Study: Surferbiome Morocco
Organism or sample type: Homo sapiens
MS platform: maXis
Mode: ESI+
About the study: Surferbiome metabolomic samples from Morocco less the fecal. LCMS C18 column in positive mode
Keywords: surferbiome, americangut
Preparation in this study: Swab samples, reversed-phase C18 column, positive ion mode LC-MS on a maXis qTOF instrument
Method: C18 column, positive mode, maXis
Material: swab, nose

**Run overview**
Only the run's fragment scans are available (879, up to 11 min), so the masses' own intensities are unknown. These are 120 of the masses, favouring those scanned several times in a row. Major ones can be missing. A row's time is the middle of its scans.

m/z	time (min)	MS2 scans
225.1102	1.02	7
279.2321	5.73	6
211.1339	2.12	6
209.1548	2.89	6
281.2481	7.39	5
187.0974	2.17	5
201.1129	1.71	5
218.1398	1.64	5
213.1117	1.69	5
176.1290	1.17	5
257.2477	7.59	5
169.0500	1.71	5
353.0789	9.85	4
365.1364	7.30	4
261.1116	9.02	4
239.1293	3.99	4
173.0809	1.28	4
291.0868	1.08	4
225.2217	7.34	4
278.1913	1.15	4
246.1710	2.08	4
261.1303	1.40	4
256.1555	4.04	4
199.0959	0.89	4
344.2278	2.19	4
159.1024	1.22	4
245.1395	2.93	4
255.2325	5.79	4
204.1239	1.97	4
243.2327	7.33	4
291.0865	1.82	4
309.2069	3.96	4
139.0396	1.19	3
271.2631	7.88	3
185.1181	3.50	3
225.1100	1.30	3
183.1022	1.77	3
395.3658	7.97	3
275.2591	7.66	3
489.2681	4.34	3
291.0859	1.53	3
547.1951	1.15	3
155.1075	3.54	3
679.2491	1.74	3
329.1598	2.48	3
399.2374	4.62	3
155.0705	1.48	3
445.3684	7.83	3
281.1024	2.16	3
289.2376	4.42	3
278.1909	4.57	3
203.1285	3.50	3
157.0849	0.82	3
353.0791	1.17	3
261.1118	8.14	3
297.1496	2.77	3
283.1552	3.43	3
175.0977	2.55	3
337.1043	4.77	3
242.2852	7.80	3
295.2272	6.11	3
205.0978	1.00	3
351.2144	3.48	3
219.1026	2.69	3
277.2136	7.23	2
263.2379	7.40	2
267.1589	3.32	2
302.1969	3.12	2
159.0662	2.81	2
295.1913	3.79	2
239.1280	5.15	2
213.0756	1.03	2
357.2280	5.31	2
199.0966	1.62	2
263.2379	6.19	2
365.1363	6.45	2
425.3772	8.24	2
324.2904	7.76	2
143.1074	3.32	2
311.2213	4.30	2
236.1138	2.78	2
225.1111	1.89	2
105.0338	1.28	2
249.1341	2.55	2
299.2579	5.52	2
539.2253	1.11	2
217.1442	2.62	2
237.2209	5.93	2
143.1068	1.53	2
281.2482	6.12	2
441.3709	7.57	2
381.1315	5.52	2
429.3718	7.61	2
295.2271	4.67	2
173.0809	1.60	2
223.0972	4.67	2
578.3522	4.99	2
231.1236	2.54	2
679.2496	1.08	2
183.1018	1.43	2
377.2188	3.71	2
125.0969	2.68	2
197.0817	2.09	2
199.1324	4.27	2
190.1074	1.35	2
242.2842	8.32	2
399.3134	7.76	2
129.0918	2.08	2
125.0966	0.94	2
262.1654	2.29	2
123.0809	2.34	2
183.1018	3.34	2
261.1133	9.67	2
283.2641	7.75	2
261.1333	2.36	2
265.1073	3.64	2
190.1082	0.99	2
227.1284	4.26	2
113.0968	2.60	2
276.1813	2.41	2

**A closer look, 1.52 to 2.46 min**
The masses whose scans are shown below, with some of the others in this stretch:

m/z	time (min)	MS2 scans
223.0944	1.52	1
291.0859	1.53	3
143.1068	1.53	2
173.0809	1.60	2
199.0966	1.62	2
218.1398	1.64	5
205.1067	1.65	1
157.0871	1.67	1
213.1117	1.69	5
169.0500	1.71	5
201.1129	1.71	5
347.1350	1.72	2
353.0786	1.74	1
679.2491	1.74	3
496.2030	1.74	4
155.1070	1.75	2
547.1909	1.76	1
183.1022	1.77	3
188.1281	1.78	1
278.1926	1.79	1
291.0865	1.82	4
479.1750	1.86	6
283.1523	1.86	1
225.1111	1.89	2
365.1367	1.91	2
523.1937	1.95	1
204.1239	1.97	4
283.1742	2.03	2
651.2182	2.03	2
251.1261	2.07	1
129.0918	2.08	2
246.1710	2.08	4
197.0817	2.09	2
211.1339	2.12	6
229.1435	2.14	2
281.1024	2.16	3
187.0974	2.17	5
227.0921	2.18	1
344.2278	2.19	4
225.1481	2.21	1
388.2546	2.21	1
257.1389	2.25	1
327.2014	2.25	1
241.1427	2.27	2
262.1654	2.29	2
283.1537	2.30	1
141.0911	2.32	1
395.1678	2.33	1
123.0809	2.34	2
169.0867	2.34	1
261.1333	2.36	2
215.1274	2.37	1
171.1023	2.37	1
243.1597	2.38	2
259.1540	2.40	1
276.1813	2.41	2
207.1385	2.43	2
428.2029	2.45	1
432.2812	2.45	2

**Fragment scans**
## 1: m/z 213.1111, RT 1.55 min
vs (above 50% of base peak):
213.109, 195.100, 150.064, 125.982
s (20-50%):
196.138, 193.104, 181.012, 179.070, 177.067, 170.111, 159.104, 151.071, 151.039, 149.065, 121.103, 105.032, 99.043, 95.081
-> Losses from the precursor: H2O to 195.100, HF to 193.104.

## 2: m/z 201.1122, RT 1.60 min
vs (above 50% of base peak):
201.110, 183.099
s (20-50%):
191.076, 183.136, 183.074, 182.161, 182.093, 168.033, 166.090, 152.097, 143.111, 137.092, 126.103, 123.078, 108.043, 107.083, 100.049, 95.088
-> Low-mass fragments fit 95.088 C7H11+.

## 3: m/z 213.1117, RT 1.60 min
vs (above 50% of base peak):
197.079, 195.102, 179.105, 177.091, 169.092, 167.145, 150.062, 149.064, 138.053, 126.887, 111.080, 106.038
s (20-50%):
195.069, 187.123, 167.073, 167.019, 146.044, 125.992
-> Tentative composition C11H17O4+. A better scan would help confirm this. Much of the strong signal is not assigned to this ion.

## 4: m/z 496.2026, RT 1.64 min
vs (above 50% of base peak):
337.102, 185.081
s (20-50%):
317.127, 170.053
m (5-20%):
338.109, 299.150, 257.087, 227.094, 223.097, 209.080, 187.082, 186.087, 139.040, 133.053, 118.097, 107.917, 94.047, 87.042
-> [M+NH4]+ of C20H30O13; a weak lead is Kelampayoside A, COc1cc(OC2OC(COC3OCC(O)(CO)C3O)C(O)C(O)C2O)cc(OC)c1OC or something close to it.
Assigned peaks:
- 338.109: C12H20NO10+
- 337.102: C9H21O13+
- 317.127: C14H21O8+
- 299.150: C15H23O6+
- 257.087: C8H17O9+
- 227.094: C11H15O5+
- 223.097: C12H15O4+
- 185.081: C9H13O4+
- 139.040: C7H7O3+

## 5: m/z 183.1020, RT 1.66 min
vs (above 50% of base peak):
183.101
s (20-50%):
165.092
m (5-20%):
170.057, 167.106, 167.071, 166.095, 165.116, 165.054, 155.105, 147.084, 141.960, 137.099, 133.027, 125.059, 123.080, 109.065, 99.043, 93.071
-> Tentative composition C10H15O3+.

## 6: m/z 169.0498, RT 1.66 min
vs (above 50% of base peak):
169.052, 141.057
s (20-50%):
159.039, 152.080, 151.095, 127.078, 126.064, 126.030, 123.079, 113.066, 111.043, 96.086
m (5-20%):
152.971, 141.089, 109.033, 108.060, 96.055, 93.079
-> The ion is C8H9O4+. A better scan would help confirm this. Much of the strong signal is not assigned to this ion.

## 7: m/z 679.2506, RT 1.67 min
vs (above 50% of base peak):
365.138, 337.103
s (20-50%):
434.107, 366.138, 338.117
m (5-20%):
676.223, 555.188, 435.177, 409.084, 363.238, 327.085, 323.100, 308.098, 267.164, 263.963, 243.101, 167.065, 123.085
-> Tentative composition C35H35N8O5S+.
Chance of each structure for C35H34N8O5S [M+H]+:
- 20% [C-]#[N+]C(=Cc1cc2c(s1)-c1ccc(N(C)CCOC(=O)NCc3ccc(COc4nc(N)nc5nc[nH]c45)cc3)cc1C2(C)C)C(=O)OC
- 11% COC(=O)C(C#N)=Cc1cc2c(s1)-c1ccc(N(C)CCOC(=O)NCc3ccc(COc4nc(N)nc5nc[nH]c45)cc3)cc1C2(C)C
- 69% none of these
Assigned peaks:
- 167.065: C8H11N2S+

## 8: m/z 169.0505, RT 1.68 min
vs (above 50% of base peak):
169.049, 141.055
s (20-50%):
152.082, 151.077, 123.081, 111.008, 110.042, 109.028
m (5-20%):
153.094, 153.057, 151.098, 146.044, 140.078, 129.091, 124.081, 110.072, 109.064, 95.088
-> Tentative composition C8H9O4+. Much of the strong signal is not assigned to this ion.

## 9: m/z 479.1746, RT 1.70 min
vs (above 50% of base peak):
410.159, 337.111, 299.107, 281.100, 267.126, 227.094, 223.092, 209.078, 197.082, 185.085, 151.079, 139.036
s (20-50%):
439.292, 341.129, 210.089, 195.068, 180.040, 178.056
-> Tentative composition C20H31O13+. A better scan would help confirm this.

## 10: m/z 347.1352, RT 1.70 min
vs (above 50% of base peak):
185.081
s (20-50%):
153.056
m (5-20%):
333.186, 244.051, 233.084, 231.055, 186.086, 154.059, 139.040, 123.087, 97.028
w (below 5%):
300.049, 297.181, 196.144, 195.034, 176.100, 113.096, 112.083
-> Ion C15H23O9+, likely [M+H]+ of C15H22O9; structure open.
Assigned peaks:
- 233.084: C13H13O4+
- 185.081: C9H13O4+
- 153.056: C8H9O3+
- 139.040: C7H7O3+
- 113.096: C7H13O+
- 97.028: C5H5O2+

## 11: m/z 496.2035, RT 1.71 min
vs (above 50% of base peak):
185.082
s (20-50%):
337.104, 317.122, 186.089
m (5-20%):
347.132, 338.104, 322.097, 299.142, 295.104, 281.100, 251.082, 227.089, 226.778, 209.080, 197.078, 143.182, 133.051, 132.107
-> Tentative composition C20H34NO13+.
Assigned peaks:
- 295.104: C11H19O9+
- 227.089: C18H11+
- 209.080: C11H13O4+
- 185.082: C9H13O4+
- 143.182: C10H23+
- 133.051: C5H9O4+

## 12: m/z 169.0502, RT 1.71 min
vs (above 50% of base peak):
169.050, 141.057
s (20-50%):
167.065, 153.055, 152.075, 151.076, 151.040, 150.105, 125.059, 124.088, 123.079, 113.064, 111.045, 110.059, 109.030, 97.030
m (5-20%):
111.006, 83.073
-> The ion is C8H9O4+.

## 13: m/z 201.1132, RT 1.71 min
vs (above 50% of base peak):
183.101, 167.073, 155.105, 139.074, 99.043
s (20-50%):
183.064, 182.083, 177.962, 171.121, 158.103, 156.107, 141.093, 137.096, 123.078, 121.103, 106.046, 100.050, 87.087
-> Tentative composition C10H17O4+.

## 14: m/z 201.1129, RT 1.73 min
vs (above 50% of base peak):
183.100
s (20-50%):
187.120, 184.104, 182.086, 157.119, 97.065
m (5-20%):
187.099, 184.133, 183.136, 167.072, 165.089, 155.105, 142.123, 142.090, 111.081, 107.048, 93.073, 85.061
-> Tentative composition C10H17O4+.

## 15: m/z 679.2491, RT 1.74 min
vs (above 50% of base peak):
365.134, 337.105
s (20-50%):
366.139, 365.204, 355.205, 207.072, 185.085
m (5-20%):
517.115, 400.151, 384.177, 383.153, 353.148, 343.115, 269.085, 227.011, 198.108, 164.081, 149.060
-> Tentative composition C35H35N8O5S+.
Chance of each structure for C35H34N8O5S [M+H]+:
- 20% [C-]#[N+]C(=Cc1cc2c(s1)-c1ccc(N(C)CCOC(=O)NCc3ccc(COc4nc(N)nc5nc[nH]c45)cc3)cc1C2(C)C)C(=O)OC
- 9% COC(=O)C(C#N)=Cc1cc2c(s1)-c1ccc(N(C)CCOC(=O)NCc3ccc(COc4nc(N)nc5nc[nH]c45)cc3)cc1C2(C)C
- 71% none of these

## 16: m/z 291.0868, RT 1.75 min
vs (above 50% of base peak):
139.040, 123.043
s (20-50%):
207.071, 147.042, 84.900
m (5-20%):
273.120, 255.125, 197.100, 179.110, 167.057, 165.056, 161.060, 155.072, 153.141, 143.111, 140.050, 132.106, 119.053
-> The ion is C15H15O6+. Much of the strong signal is not assigned to this ion.

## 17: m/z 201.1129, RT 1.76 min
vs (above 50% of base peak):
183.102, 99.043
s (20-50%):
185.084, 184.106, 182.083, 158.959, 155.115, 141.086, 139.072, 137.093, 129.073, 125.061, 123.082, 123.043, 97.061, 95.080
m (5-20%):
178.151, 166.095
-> The ion is C10H17O4+. Much of the strong signal is not assigned to this ion.

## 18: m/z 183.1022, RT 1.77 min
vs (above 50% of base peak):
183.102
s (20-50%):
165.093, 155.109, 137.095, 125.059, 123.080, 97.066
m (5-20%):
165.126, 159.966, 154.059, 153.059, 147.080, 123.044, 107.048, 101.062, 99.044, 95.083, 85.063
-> The ion is C10H15O3+. A better scan would help confirm this.

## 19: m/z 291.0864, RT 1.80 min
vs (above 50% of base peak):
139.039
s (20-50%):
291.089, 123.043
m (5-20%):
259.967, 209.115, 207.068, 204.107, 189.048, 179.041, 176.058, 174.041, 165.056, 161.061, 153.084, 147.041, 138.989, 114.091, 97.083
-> Tentative composition C15H15O6+.
Chance of each structure for C15H14O6 [M+H]+:
- 24% epicatechin, Oc1cc(O)c2c(c1)OC(c1ccc(O)c(O)c1)C(O)C2
- 76% none of these
Assigned peaks:
- 291.089: C15H15O6+ (precursor)
- 207.068: C11H11O4+ (loss of C4H4O2)
- 165.056: C9H9O3+
- 161.061: C10H9O2+
- 139.039: C7H7O3+

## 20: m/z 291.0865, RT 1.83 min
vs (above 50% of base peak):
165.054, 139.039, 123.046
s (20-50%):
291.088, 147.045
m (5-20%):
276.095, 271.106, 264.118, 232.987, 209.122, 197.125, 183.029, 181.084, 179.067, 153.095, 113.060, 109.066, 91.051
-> The ion is C15H15O6+.

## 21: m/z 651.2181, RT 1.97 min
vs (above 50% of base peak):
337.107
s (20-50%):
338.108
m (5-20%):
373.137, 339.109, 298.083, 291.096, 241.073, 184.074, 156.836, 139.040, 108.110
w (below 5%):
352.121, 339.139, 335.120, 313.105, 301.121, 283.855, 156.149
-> Tentative composition C36H36NaO10+. This ion alone may not settle the call.
Assigned peaks:
- 301.121: C19H18NaO2+
- 139.040: C7H7O3+

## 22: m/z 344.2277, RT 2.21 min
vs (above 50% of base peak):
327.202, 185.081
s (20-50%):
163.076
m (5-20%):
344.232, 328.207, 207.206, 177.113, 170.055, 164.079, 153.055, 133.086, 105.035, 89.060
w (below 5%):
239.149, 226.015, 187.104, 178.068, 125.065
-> Likely heptaethylene glycol, OCCOCCOCCOCCOCCOCCOCCO (C14H30O8, [M+NH4]+). Class: Organooxygen compounds.
Chance of each structure for C14H30O8 [M+NH4]+:
- 83% heptaethylene glycol, OCCOCCOCCOCCOCCOCCOCCO
- 17% none of these
Assigned peaks:
- 344.232: C14H34NO8+ (precursor)
- 327.202: C14H31O8+ (loss of NH3)
- 239.149: C10H23O6+
- 185.081: C9H13O4+
- 177.113: C8H17O4+
- 163.076: C10H11O2+
- 153.055: C8H9O3+
- 133.086: C6H13O3+
- 105.035: C7H5O+
- 89.060: C4H9O2+

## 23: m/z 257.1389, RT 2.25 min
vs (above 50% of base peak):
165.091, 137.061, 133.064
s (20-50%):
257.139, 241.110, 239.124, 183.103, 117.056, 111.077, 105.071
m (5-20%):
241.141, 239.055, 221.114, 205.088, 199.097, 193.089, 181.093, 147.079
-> Tentative composition C13H21O5+.
Assigned peaks:
- 257.139: C13H21O5+ (precursor)
- 241.110: C12H17O5+ (loss of CH4)
- 205.088: C12H13O3+
- 199.097: C10H15O4+ (loss of C3H6O)
- 193.089: C11H13O3+
- 183.103: C10H15O3+ (loss of C3H6O2)
- 165.091: C10H13O2+ (loss of C3H8O3)
- 137.061: C8H9O2+
- 133.064: C9H9O+
- 117.056: C5H9O3+
- 105.071: C8H9+

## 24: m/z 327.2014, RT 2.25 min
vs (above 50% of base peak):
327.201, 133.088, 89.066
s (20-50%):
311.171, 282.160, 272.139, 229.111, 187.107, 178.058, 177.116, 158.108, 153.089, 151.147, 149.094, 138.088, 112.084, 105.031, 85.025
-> Comes out with scan 22, and the two masses fit one molecule, C14H30O8, as [M+NH4]+ there and [M+H]+ here. The ion is then C14H31O8+.

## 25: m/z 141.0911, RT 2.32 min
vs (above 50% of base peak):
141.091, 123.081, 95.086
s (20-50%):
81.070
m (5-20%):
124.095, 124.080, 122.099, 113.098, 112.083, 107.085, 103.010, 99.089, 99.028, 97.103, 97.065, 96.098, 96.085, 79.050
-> The ion is C8H13O2+.
Chance of each structure for C8H12O2 [M+H]+:
- 8% Dimedone, CC1(C)CC(=O)CC(=O)C1
- 3% 2,2,4,4-Tetramethylcyclobutanedione, CC1(C)C(=O)C(C)(C)C1=O
- 89% none of these
Assigned peaks:
- 141.091: C8H13O2+ (precursor)
- 123.081: C8H11O+ (loss of H2O)
- 113.098: C7H13O+ (loss of CO)
- 97.103: C7H13+ (loss of CO2)
- 97.065: C6H9O+ (loss of C2H4O)
- 95.086: C7H11+ (loss of CH2O2)
- 81.070: C6H9+ (loss of C2H4O2)

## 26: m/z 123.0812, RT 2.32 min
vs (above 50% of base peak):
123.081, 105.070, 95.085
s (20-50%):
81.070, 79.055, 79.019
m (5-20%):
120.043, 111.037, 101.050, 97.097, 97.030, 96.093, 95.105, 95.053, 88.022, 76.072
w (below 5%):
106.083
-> The ion is C8H11O+.
Assigned peaks:
- 123.081: C8H11O+ (precursor)
- 105.070: C8H9+ (loss of H2O)
- 95.085: C7H11+ (loss of CO)
- 81.070: C6H9+ (loss of C2H2O)
- 79.055: C6H7+ (loss of C2H4O)
- 79.019: C5H3O+ (loss of C3H8)

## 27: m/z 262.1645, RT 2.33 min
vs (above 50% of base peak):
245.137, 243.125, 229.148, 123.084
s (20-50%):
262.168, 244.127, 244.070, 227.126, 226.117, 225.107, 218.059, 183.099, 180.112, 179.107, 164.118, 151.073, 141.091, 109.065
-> Tentative composition C12H24NO5+. A better scan would help confirm this. Much of the strong signal is not assigned to this ion.

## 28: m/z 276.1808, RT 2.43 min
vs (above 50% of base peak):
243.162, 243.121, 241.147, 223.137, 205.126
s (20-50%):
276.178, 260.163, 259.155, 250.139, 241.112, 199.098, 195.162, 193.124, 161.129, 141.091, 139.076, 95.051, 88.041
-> Losses from the precursor: NH3 to 259.155. Low-mass fragments fit 88.041 C3H6NO2+.

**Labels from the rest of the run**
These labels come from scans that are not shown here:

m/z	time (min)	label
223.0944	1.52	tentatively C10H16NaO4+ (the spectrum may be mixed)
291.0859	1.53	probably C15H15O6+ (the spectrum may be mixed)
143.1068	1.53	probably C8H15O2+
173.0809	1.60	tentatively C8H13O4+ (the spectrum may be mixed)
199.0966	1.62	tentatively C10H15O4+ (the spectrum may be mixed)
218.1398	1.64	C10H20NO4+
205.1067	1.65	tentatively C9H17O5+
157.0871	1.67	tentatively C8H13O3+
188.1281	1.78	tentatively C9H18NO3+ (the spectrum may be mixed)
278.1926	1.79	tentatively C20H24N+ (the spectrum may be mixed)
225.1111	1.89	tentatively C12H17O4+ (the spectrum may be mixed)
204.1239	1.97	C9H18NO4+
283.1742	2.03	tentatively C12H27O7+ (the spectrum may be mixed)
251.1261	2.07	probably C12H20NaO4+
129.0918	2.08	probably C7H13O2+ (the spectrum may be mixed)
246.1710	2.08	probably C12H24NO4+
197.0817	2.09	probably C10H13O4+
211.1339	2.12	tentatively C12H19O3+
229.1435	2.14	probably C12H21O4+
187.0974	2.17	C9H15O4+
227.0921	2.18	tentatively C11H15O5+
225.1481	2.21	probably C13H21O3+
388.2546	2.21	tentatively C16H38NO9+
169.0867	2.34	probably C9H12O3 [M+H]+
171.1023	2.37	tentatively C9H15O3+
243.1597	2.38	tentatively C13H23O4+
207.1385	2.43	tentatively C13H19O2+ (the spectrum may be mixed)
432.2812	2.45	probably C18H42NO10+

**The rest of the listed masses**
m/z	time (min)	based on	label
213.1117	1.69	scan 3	tentatively C11H17O4+ (the spectrum may be mixed)
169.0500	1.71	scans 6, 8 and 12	probably C8H9O4+ (the spectrum may be mixed)
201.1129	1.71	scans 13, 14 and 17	tentatively C10H17O4+
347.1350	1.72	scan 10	probably C15H22O9 [M+H]+
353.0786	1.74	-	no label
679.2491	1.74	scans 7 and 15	tentatively C35H35N8O5S+
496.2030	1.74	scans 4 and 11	tentatively Kelampayoside A or an isomer, C20H30O13 [M+NH4]+
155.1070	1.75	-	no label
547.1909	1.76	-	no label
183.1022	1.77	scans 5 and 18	tentatively C10H15O3+
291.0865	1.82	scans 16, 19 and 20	probably C15H15O6+ (the spectrum may be mixed)
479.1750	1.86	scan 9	tentatively C20H31O13+
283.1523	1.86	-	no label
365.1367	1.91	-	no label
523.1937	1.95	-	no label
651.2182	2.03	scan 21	tentatively C36H36NaO10+
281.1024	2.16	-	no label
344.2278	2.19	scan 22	likely heptaethylene glycol, C14H30O8 [M+NH4]+, usually a lab contaminant
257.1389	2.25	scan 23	tentatively C13H21O5+
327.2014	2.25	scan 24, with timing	probably [M+H]+ of the molecule that gives 344.2278 (likely heptaethylene glycol), usually a lab contaminant
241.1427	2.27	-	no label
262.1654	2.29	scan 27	tentatively C12H24NO5+ (the spectrum may be mixed)
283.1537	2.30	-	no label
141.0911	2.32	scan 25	C8H13O2+
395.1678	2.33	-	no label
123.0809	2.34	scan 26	C8H11O+
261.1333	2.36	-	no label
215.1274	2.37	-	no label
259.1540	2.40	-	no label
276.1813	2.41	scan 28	no label
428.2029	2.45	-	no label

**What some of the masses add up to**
- At 2.19 min, 2 masses probably come from one molecule, likely heptaethylene glycol (C14H30O8), usually a lab contaminant: 344.2278 [M+NH4]+ and 327.2014 [M+H]+.